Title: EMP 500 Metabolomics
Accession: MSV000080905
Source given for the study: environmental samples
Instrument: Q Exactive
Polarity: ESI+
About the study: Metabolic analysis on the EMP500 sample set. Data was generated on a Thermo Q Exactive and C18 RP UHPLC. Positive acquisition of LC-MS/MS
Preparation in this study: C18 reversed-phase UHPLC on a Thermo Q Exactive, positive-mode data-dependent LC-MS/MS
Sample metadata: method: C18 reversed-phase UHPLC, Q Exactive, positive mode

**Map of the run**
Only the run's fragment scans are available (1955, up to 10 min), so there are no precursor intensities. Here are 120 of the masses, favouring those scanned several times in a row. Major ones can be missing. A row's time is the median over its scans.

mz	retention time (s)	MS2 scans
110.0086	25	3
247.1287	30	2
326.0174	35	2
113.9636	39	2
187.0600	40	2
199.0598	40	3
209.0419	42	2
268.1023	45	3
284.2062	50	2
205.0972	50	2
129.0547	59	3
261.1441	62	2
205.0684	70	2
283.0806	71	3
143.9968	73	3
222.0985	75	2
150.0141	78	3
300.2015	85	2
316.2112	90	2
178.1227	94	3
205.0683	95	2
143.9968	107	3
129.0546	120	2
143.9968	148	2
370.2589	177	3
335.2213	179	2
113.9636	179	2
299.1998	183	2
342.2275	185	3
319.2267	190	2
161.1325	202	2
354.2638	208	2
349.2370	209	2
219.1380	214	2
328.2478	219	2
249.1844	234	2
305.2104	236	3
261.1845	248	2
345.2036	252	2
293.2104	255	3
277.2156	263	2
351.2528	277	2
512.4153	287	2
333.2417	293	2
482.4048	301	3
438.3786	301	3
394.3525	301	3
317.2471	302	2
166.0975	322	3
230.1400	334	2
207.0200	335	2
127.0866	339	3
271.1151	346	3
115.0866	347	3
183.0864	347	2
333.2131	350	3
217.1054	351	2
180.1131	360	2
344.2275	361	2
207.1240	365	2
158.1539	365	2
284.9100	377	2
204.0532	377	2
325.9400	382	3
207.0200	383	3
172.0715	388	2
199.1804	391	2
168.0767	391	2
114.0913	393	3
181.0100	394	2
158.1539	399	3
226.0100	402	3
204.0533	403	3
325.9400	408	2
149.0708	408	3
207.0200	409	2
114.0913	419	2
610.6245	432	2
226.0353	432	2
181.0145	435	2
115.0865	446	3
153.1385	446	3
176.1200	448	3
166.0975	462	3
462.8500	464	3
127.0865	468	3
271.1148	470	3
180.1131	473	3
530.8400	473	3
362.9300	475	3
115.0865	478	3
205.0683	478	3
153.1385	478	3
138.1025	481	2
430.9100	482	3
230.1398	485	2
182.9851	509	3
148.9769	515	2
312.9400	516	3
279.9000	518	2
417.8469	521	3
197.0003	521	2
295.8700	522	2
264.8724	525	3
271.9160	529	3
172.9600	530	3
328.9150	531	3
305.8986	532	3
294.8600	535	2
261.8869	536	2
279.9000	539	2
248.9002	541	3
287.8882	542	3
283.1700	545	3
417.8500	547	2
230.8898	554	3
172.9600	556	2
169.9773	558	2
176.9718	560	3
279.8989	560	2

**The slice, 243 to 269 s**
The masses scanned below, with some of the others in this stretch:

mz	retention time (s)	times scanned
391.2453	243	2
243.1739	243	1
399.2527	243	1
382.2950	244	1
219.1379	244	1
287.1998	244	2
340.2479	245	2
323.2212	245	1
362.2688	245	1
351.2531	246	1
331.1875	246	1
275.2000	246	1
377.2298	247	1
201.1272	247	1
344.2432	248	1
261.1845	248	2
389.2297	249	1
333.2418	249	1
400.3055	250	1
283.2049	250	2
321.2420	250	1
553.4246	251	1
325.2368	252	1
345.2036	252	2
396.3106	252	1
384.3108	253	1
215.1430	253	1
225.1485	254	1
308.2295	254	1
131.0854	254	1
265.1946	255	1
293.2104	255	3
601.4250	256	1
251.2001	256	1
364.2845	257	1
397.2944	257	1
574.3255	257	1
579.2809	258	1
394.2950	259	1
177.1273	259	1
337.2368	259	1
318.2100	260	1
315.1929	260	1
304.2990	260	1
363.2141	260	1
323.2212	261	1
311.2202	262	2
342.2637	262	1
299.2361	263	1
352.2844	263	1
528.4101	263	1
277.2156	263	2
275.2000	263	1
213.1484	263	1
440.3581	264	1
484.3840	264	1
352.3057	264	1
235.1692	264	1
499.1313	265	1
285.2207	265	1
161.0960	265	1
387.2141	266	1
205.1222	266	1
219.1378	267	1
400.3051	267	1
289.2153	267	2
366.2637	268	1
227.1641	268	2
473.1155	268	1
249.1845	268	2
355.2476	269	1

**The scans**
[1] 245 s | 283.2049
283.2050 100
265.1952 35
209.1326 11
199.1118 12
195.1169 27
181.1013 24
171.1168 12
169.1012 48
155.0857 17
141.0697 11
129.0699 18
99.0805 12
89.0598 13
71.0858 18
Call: Composition C20H27O+; not identified further. (p = 1.00).
Annotated peaks: m/z 283.2050 precursor; m/z 265.1952 C20H25+ loss of H2O; m/z 209.1326 C16H17+ loss of C4H10O; m/z 199.1118 C14H15O+ loss of C6H12; m/z 195.1169 C15H15+ loss of C5H12O; m/z 181.1013 C14H13+; m/z 171.1168 C13H15+; m/z 169.1012 C13H13+; m/z 155.0857 C12H11+; m/z 141.0697 C11H9+; m/z 129.0699 C10H9+; m/z 99.0805 C6H11O+; m/z 71.0858 C5H11+

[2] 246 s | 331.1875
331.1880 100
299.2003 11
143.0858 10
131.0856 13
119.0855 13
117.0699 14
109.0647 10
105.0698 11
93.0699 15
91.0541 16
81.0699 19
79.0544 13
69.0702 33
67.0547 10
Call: Composition C18H28NaO4+; not identified further. Another ion of the same compound would help confirm this. (p = 0.98).
Annotated peaks: m/z 331.1880 precursor; m/z 143.0858 C11H11+; m/z 131.0856 C10H11+; m/z 119.0855 C9H11+; m/z 117.0699 C9H9+; m/z 109.0647 C7H9O+; m/z 105.0698 C8H9+; m/z 93.0699 C7H9+; m/z 91.0541 C7H7+; m/z 81.0699 C6H9+; m/z 79.0544 C6H7+; m/z 69.0702 C5H9+; m/z 67.0547 C5H7+

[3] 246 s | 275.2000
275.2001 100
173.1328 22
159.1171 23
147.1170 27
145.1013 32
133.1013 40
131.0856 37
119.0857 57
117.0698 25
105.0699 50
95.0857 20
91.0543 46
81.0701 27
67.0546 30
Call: Composition C18H27O2+; not identified further. (p = 1.00).
Annotated peaks: m/z 275.2001 precursor; m/z 173.1328 C13H17+; m/z 159.1171 C12H15+; m/z 147.1170 C11H15+; m/z 145.1013 C11H13+; m/z 133.1013 C10H13+; m/z 131.0856 C10H11+; m/z 119.0857 C9H11+; m/z 117.0698 C9H9+; m/z 105.0699 C8H9+; m/z 95.0857 C7H11+; m/z 91.0543 C7H7+; m/z 81.0701 C6H9+; m/z 67.0546 C5H7+

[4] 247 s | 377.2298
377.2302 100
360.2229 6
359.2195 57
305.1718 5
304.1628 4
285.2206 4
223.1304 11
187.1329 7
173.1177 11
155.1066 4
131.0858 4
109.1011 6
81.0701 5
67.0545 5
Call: Ion C20H34NaO5+, likely [M+Na]+ of C20H34O5; structure open. (p = 1.00).
Chance of each structure for C20H34O5 [M+Na]+: PGD1, CCCCCC(O)C=CC1C(=O)CC(O)C1CCCCCCC(=O)O 0.12; CCCCCC(O)C=CC(C=O)C(CCCCCCC(=O)O)C(C)=O 0.07; 6-beta-Prostaglandin I1, CCCCCC(O)C=CC1C(O)CC2OC(CCCCC(=O)O)CC21 0.05; Prostaglandin H1, CCCCCC(O)C=CC1C2CC(OO2)C1CCCCCCC(=O)O 0.04; none of these 0.72
Annotated peaks: m/z 377.2302 precursor; m/z 359.2195 C20H32NaO4+ loss of H2O; m/z 305.1718 C16H26NaO4+ loss of C4H8O; m/z 285.2206 C20H29O+; m/z 223.1304 C11H20NaO3+; m/z 187.1329 C10H19O3+; m/z 173.1177 C9H17O3+; m/z 155.1066 C9H15O2+; m/z 131.0858 C10H11+; m/z 109.1011 C8H13+; m/z 81.0701 C6H9+; m/z 67.0545 C5H7+

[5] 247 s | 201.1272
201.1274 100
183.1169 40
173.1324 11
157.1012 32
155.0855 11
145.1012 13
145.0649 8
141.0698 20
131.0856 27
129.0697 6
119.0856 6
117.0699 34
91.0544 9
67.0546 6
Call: Composition C14H17O+; not identified further. (p = 1.00).
Annotated peaks: m/z 201.1274 precursor; m/z 183.1169 C14H15+ loss of H2O; m/z 173.1324 C13H17+ loss of CO; m/z 157.1012 C12H13+ loss of C2H4O; m/z 155.0855 C12H11+ loss of C2H6O; m/z 145.1012 C11H13+ loss of C3H4O; m/z 145.0649 C10H9O+ loss of C4H8; m/z 141.0698 C11H9+ loss of C3H8O; m/z 131.0856 C10H11+ loss of C4H6O; m/z 129.0697 C10H9+ loss of C4H8O; m/z 119.0856 C9H11+ loss of C5H6O; m/z 117.0699 C9H9+ loss of C5H8O; m/z 91.0544 C7H7+; m/z 67.0546 C5H7+

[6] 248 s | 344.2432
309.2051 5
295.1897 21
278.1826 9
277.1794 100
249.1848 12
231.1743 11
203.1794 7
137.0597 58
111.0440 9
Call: Ion C18H34NO5+, likely [M+NH4]+ of C18H30O5; structure open. (p = 0.99).
Chance of each structure for C18H30O5 [M+NH4]+: 11-(2-methoxy-3,4-dimethyl-5-oxofuran-2-yl)undecanoic acid, COC1(CCCCCCCCCCC(=O)O)OC(=O)C(C)=C1C 0.21; COC(=O)CCCCCCCCCCC1(O)OC(=O)C(C)=C1C 0.05; methyl 13-oxo-13-(2-oxooxolan-3-yl)tridecanoate, COC(=O)CCCCCCCCCCCC(=O)C1CCOC1=O 0.04; none of these 0.70
Annotated peaks: m/z 309.2051 C18H29O4+ loss of H2O + NH3; m/z 295.1897 C17H27O4+; m/z 277.1794 C17H25O3+; m/z 249.1848 C16H25O2+; m/z 231.1743 C16H23O+; m/z 203.1794 C15H23+; m/z 137.0597 C8H9O2+; m/z 111.0440 C6H7O2+

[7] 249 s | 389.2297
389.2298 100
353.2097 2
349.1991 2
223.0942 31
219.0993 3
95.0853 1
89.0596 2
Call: Ion C21H34NaO5+, likely [M+Na]+ of C21H34O5; structure open. (p = 0.99).
Annotated peaks: m/z 389.2298 precursor; m/z 223.0942 C10H16NaO4+; m/z 219.0993 C11H16NaO3+; m/z 95.0853 C7H11+

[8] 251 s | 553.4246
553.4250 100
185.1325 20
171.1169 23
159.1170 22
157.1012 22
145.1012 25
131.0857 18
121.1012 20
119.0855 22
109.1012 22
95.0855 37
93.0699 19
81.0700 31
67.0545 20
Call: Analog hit: Panaxatriol | CC1(C)CCCC(C)(C2CCC3(C)C2C(O)CC2C4(C)CCC(O)C(C)(C)C4C(O)CC23C)O1 | [M+H]+ | delta +76.0313 | +C6H4. So [M+H]+ of C36H56O4. The formula is firmer than the structure.
Annotated peaks: m/z 553.4250 precursor; m/z 185.1325 C14H17+; m/z 171.1169 C13H15+; m/z 159.1170 C12H15+; m/z 157.1012 C12H13+; m/z 145.1012 C11H13+; m/z 131.0857 C10H11+; m/z 121.1012 C9H13+; m/z 119.0855 C9H11+; m/z 109.1012 C8H13+; m/z 95.0855 C7H11+; m/z 93.0699 C7H9+; m/z 81.0700 C6H9+; m/z 67.0545 C5H7+

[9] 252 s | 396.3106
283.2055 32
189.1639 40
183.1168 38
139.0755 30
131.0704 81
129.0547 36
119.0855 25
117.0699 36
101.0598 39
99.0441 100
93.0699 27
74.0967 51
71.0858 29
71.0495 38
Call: Best ion formula, uncertain: C23H42NO4+. (p = 0.78).
Annotated peaks: m/z 283.2055 C20H27O+; m/z 189.1639 C14H21+; m/z 183.1168 C14H15+; m/z 139.0755 C8H11O2+; m/z 131.0704 C6H11O3+; m/z 129.0547 C6H9O3+; m/z 119.0855 C9H11+; m/z 117.0699 C9H9+; m/z 101.0598 C5H9O2+; m/z 99.0441 C5H7O2+; m/z 93.0699 C7H9+; m/z 71.0858 C5H11+; m/z 71.0495 C4H7O+

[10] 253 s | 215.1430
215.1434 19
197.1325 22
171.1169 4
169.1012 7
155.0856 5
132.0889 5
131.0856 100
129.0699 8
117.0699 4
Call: Composition C15H19O+; not identified further. (p = 1.00).
Annotated peaks: m/z 215.1434 precursor; m/z 197.1325 C15H17+ loss of H2O; m/z 171.1169 C13H15+ loss of C2H4O; m/z 169.1012 C13H13+ loss of C2H6O; m/z 155.0856 C12H11+ loss of C3H8O; m/z 131.0856 C10H11+ loss of C5H8O; m/z 129.0699 C10H9+ loss of C5H10O; m/z 117.0699 C9H9+ loss of C6H10O

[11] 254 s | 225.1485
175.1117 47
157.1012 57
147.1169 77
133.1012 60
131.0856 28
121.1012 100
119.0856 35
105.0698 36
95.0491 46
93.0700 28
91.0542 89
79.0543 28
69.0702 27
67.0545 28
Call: Ion C13H21O3+, likely [M+H]+ of C13H20O3; structure open. (p = 0.77).
Annotated peaks: m/z 175.1117 C12H15O+; m/z 157.1012 C12H13+; m/z 147.1169 C11H15+ loss of C2H6O3; m/z 133.1012 C10H13+ loss of C3H8O3; m/z 131.0856 C10H11+; m/z 121.1012 C9H13+; m/z 119.0856 C9H11+; m/z 105.0698 C8H9+; m/z 95.0491 C6H7O+; m/z 93.0700 C7H9+; m/z 91.0542 C7H7+; m/z 79.0543 C6H7+; m/z 69.0702 C5H9+; m/z 67.0545 C5H7+

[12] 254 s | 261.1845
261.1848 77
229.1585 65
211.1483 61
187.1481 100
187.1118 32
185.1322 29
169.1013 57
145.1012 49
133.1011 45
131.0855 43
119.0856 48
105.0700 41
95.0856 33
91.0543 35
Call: Composition C17H25O2+; not identified further. (p = 1.00).
Annotated peaks: m/z 261.1848 precursor; m/z 229.1585 C16H21O+ loss of CH4O; m/z 211.1483 C16H19+; m/z 187.1481 C14H19+ loss of C3H6O2; m/z 187.1118 C13H15O+ loss of C4H10O; m/z 185.1322 C14H17+ loss of C3H8O2; m/z 145.1012 C11H13+; m/z 133.1011 C10H13+; m/z 131.0855 C10H11+; m/z 119.0856 C9H11+; m/z 105.0700 C8H9+; m/z 95.0856 C7H11+; m/z 91.0543 C7H7+

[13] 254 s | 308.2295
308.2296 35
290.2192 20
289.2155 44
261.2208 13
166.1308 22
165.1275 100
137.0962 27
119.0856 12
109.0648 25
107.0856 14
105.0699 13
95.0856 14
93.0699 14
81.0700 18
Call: Best ion formula, uncertain: C19H31O3+. What was isolated is the M+1 isotope of that ion. (p = 0.75)

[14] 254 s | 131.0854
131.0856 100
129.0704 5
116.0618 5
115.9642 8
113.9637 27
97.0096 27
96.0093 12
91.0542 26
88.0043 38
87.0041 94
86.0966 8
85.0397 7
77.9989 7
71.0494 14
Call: Composition C10H11+; not identified further. This scan alone may not settle the call. Much of the strong signal is not assigned to this ion.

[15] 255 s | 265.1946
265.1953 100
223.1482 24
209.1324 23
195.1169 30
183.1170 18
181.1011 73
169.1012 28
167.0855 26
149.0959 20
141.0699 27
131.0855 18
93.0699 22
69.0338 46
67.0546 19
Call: Composition C20H25+; not identified further. (p = 1.00).
Annotated peaks: m/z 265.1953 precursor; m/z 223.1482 C17H19+ loss of C3H6; m/z 209.1324 C16H17+ loss of C4H8; m/z 195.1169 C15H15+ loss of C5H10; m/z 183.1170 C14H15+ loss of C6H10; m/z 181.1011 C14H13+ loss of C6H12; m/z 169.1012 C13H13+ loss of C7H12; m/z 167.0855 C13H11+ loss of C7H14; m/z 141.0699 C11H9+; m/z 131.0855 C10H11+; m/z 93.0699 C7H9+; m/z 67.0546 C5H7+

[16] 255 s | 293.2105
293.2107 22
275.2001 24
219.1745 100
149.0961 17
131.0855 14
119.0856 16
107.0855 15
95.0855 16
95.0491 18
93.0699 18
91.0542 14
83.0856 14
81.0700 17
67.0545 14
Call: Composition C18H29O3+; not identified further. Possibly formed in the source. (p = 1.00).
Annotated peaks: m/z 293.2107 precursor; m/z 275.2001 C18H27O2+ loss of H2O; m/z 219.1745 C15H23O+ loss of C3H6O2; m/z 149.0961 C10H13O+; m/z 131.0855 C10H11+; m/z 119.0856 C9H11+; m/z 107.0855 C8H11+; m/z 95.0855 C7H11+; m/z 95.0491 C6H7O+; m/z 93.0699 C7H9+; m/z 91.0542 C7H7+; m/z 83.0856 C6H11+; m/z 81.0700 C6H9+; m/z 67.0545 C5H7+

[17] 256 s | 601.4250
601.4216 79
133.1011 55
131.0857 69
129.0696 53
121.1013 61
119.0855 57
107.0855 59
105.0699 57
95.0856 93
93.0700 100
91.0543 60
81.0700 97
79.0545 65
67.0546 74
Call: Composition C40H57O4+; not identified further. (p = 0.95).
Annotated peaks: m/z 601.4216 precursor; m/z 133.1011 C10H13+; m/z 131.0857 C10H11+; m/z 129.0696 C10H9+; m/z 121.1013 C9H13+; m/z 119.0855 C9H11+; m/z 107.0855 C8H11+; m/z 105.0699 C8H9+; m/z 95.0856 C7H11+; m/z 93.0700 C7H9+; m/z 91.0543 C7H7+; m/z 81.0700 C6H9+; m/z 79.0545 C6H7+; m/z 67.0546 C5H7+

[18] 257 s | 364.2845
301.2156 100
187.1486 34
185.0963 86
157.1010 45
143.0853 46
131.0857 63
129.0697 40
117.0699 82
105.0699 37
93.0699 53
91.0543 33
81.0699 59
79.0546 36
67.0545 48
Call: Composition C22H38NO3+; not identified further. (p = 0.98).
Annotated peaks: m/z 301.2156 C20H29O2+; m/z 187.1486 C14H19+; m/z 185.0963 C13H13O+; m/z 157.1010 C12H13+; m/z 143.0853 C11H11+; m/z 131.0857 C10H11+; m/z 129.0697 C10H9+; m/z 117.0699 C9H9+; m/z 105.0699 C8H9+; m/z 93.0699 C7H9+; m/z 91.0543 C7H7+; m/z 81.0699 C6H9+; m/z 79.0546 C6H7+; m/z 67.0545 C5H7+

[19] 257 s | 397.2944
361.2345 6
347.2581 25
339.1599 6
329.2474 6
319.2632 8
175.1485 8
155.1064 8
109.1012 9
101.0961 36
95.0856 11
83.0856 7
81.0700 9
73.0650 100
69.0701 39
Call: Ion C23H41O5+, likely [M+H]+ of C23H40O5; structure open. (p = 0.85).
Annotated peaks: m/z 347.2581 C22H35O3+; m/z 329.2474 C22H33O2+; m/z 319.2632 C21H35O2+ loss of C2H6O3; m/z 175.1485 C13H19+; m/z 155.1064 C9H15O2+; m/z 109.1012 C8H13+; m/z 101.0961 C6H13O+; m/z 95.0856 C7H11+; m/z 83.0856 C6H11+; m/z 81.0700 C6H9+; m/z 73.0650 C4H9O+; m/z 69.0701 C5H9+

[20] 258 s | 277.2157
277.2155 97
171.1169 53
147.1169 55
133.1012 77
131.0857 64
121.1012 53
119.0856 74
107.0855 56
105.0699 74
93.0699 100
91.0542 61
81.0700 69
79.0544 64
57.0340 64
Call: Composition C18H29O2+; not identified further. (p = 1.00).
Annotated peaks: m/z 277.2155 precursor; m/z 147.1169 C11H15+; m/z 133.1012 C10H13+; m/z 131.0857 C10H11+; m/z 121.1012 C9H13+; m/z 119.0856 C9H11+; m/z 107.0855 C8H11+; m/z 105.0699 C8H9+; m/z 93.0699 C7H9+; m/z 91.0542 C7H7+; m/z 81.0700 C6H9+; m/z 79.0544 C6H7+; m/z 57.0340 C3H5O+

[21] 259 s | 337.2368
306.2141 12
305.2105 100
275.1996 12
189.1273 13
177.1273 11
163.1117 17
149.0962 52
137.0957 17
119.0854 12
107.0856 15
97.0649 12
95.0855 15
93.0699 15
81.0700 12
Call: Composition C20H33O4+; not identified further. (p = 1.00).
Annotated peaks: m/z 305.2105 C19H29O3+ loss of CH4O; m/z 275.1996 C18H27O2+ loss of C2H6O2; m/z 189.1273 C13H17O+; m/z 177.1273 C12H17O+; m/z 163.1117 C11H15O+; m/z 149.0962 C10H13O+; m/z 137.0957 C9H13O+; m/z 119.0854 C9H11+; m/z 107.0856 C8H11+; m/z 97.0649 C6H9O+; m/z 95.0855 C7H11+; m/z 93.0699 C7H9+; m/z 81.0700 C6H9+

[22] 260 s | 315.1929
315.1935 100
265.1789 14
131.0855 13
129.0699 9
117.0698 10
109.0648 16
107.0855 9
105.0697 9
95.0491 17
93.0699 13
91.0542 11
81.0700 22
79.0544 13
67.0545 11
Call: Composition C18H28NaO3+; not identified further. Another ion of the same compound would help confirm this. (p = 0.98).
Annotated peaks: m/z 315.1935 precursor; m/z 131.0855 C10H11+; m/z 129.0699 C10H9+; m/z 117.0698 C9H9+; m/z 109.0648 C7H9O+; m/z 107.0855 C8H11+; m/z 105.0697 C8H9+; m/z 95.0491 C6H7O+; m/z 93.0699 C7H9+; m/z 91.0542 C7H7+; m/z 81.0700 C6H9+; m/z 79.0544 C6H7+; m/z 67.0545 C5H7+

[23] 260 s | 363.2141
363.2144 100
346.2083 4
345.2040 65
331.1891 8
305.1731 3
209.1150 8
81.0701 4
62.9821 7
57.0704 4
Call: Ion C19H32NaO5+, likely [M+Na]+ of C19H32O5; structure open. (p = 0.98).
Annotated peaks: m/z 363.2144 precursor; m/z 345.2040 C19H30NaO4+ loss of H2O; m/z 331.1891 C18H28NaO4+ loss of CH4O; m/z 305.1731 C16H26NaO4+ loss of C3H6O; m/z 209.1150 C10H18NaO3+; m/z 81.0701 C6H9+; m/z 57.0704 C4H9+

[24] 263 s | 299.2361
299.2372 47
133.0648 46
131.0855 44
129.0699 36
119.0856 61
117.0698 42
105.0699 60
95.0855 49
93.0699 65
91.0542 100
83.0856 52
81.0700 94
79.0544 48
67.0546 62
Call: Composition C21H31O+; not identified further. (p = 1.00).
Annotated peaks: m/z 299.2372 precursor; m/z 133.0648 C9H9O+; m/z 131.0855 C10H11+; m/z 129.0699 C10H9+; m/z 119.0856 C9H11+; m/z 117.0698 C9H9+; m/z 105.0699 C8H9+; m/z 95.0855 C7H11+; m/z 93.0699 C7H9+; m/z 91.0542 C7H7+; m/z 83.0856 C6H11+; m/z 81.0700 C6H9+; m/z 79.0544 C6H7+; m/z 67.0546 C5H7+

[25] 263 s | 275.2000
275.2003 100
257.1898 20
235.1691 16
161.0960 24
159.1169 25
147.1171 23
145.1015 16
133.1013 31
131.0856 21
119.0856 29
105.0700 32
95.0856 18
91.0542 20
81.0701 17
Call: Composition C18H27O2+; not identified further. (p = 1.00).
Annotated peaks: m/z 275.2003 precursor; m/z 257.1898 C18H25O+ loss of H2O; m/z 235.1691 C15H23O2+ loss of C3H4; m/z 161.0960 C11H13O+; m/z 159.1169 C12H15+; m/z 147.1171 C11H15+; m/z 145.1015 C11H13+; m/z 133.1013 C10H13+; m/z 131.0856 C10H11+; m/z 119.0856 C9H11+; m/z 105.0700 C8H9+; m/z 95.0856 C7H11+; m/z 91.0542 C7H7+; m/z 81.0701 C6H9+

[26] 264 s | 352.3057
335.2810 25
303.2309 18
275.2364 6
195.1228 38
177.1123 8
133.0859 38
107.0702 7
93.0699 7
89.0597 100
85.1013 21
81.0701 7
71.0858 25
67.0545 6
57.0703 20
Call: Ion C18H42NO5+, likely [M+NH4]+ of C18H38O5; structure open. (p = 0.98).
Chance of each structure for C18H38O5 [M+NH4]+: 2-[2-[2-(2-decoxyethoxy)ethoxy]ethoxy]ethanol, CCCCCCCCCCOCCOCCOCCOCCO 0.44; 2-[2-[2-[2-(8-methylnonoxy)ethoxy]ethoxy]ethoxy]ethanol, CC(C)CCCCCCCOCCOCCOCCOCCO 0.04; none of these 0.52
Annotated peaks: m/z 335.2810 C18H39O5+ loss of NH3; m/z 195.1228 C8H19O5+; m/z 107.0702 C4H11O3+; m/z 93.0699 C7H9+; m/z 85.1013 C6H13+; m/z 81.0701 C6H9+; m/z 71.0858 C5H11+; m/z 67.0545 C5H7+; m/z 57.0703 C4H9+

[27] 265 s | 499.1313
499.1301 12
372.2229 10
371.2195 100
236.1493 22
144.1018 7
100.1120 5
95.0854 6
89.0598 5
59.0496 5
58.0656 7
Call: Fragments with one fitting formula: 100.1120 C6H14N+, 95.0854 C7H11+, 89.0598 C4H9O2+, 58.0656 C3H8N+.

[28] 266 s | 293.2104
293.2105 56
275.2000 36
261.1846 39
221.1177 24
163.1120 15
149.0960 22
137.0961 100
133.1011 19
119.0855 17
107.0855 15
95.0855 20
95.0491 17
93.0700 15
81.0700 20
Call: Composition C18H29O3+; not identified further. (p = 1.00).
Annotated peaks: m/z 293.2105 precursor; m/z 275.2000 C18H27O2+ loss of H2O; m/z 261.1846 C17H25O2+ loss of CH4O; m/z 221.1177 C13H17O3+ loss of C5H12; m/z 163.1120 C11H15O+; m/z 149.0960 C10H13O+; m/z 137.0961 C9H13O+; m/z 133.1011 C10H13+; m/z 119.0855 C9H11+; m/z 107.0855 C8H11+; m/z 95.0855 C7H11+; m/z 95.0491 C6H7O+; m/z 93.0700 C7H9+; m/z 81.0700 C6H9+

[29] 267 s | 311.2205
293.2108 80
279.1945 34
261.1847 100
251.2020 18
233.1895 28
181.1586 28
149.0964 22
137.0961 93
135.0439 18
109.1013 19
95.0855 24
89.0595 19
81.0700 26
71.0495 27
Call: Composition C18H31O4+; not identified further. (p = 0.98).
Annotated peaks: m/z 293.2108 C18H29O3+ loss of H2O; m/z 279.1945 C17H27O3+ loss of CH4O; m/z 261.1847 C17H25O2+; m/z 251.2020 C16H27O2+ loss of C2H4O2; m/z 233.1895 C16H25O+ loss of C2H6O3; m/z 181.1586 C12H21O+; m/z 149.0964 C10H13O+; m/z 137.0961 C9H13O+; m/z 135.0439 C8H7O2+; m/z 109.1013 C8H13+; m/z 95.0855 C7H11+; m/z 81.0700 C6H9+; m/z 71.0495 C4H7O+

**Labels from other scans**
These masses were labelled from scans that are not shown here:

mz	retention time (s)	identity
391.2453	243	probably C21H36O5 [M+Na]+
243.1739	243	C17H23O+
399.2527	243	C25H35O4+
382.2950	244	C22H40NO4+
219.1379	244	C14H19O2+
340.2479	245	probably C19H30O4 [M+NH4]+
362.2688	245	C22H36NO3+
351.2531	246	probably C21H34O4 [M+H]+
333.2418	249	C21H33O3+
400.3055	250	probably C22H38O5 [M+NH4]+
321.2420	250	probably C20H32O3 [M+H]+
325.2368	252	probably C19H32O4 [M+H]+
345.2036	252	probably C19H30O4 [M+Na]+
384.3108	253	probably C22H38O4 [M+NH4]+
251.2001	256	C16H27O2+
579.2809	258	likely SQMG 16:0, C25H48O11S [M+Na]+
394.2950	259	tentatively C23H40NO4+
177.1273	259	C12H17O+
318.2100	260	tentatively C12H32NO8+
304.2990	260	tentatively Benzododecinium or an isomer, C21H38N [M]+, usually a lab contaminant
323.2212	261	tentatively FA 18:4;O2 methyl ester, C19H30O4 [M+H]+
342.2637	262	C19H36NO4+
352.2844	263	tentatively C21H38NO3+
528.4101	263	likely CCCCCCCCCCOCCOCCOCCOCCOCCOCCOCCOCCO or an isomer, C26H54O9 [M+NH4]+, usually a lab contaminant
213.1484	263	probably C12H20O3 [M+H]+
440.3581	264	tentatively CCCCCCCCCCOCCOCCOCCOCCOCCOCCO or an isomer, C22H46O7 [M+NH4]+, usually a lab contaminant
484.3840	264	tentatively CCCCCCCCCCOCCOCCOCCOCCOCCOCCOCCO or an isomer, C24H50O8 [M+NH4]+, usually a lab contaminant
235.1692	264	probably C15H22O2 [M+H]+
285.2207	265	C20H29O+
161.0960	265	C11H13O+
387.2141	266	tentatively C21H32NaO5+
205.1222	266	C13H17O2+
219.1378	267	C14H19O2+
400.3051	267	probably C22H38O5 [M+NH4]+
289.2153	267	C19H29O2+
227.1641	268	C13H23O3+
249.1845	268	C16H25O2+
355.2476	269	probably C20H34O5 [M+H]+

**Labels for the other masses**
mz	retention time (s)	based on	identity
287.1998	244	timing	probably [M+H-2H2O]+ of the molecule that gives 340.2479 (C19H30O4)
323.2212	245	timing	probably [M+H]+ of the molecule that gives 340.2479 (C19H30O4)
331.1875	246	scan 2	probably C18H28NaO4+
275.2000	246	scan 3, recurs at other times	C18H27O2+ (perhaps background, or a peak's tail)
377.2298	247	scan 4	probably C20H34O5 [M+Na]+
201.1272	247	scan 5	C14H17O+
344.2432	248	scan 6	probably C18H30O5 [M+NH4]+
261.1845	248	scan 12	C17H25O2+
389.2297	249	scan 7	probably C21H34O5 [M+Na]+
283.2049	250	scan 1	C20H27O+
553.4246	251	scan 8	probably C36H56O4 [M+H]+
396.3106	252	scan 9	tentatively C23H42NO4+
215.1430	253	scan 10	C15H19O+
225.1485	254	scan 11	probably C13H20O3 [M+H]+
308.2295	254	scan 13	perhaps an isotope peak of C19H31O3+
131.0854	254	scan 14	probably C10H11+ (the spectrum may be mixed)
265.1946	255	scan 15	C20H25+
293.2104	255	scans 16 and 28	C18H29O3+
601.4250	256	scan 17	C40H57O4+
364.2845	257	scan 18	C22H38NO3+
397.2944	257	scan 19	probably C23H40O5 [M+H]+
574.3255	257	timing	probably [M+NH4]+ of the molecule that gives 579.2809 (likely SQMG 16:0)
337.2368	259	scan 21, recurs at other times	C20H33O4+ (perhaps background, or a peak's tail)
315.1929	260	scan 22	probably C18H28NaO3+
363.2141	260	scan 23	probably C19H32O5 [M+Na]+
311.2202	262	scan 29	C18H31O4+
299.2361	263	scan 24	C21H31O+
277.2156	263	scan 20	C18H29O2+
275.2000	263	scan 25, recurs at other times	C18H27O2+ (perhaps background, or a peak's tail)
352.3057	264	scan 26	probably C18H38O5 [M+NH4]+
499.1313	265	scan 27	unknown
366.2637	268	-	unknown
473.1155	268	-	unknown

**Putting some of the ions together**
- At 245 s, 3 masses probably come from one molecule, C19H30O4: 340.2479 [M+NH4]+, 323.2212 [M+H]+ and 287.1998 [M+H-2H2O]+.
- At 258 s, 2 masses probably come from one molecule, likely SQMG 16:0 (C25H48O11S): 579.2809 [M+Na]+ and 574.3255 [M+NH4]+.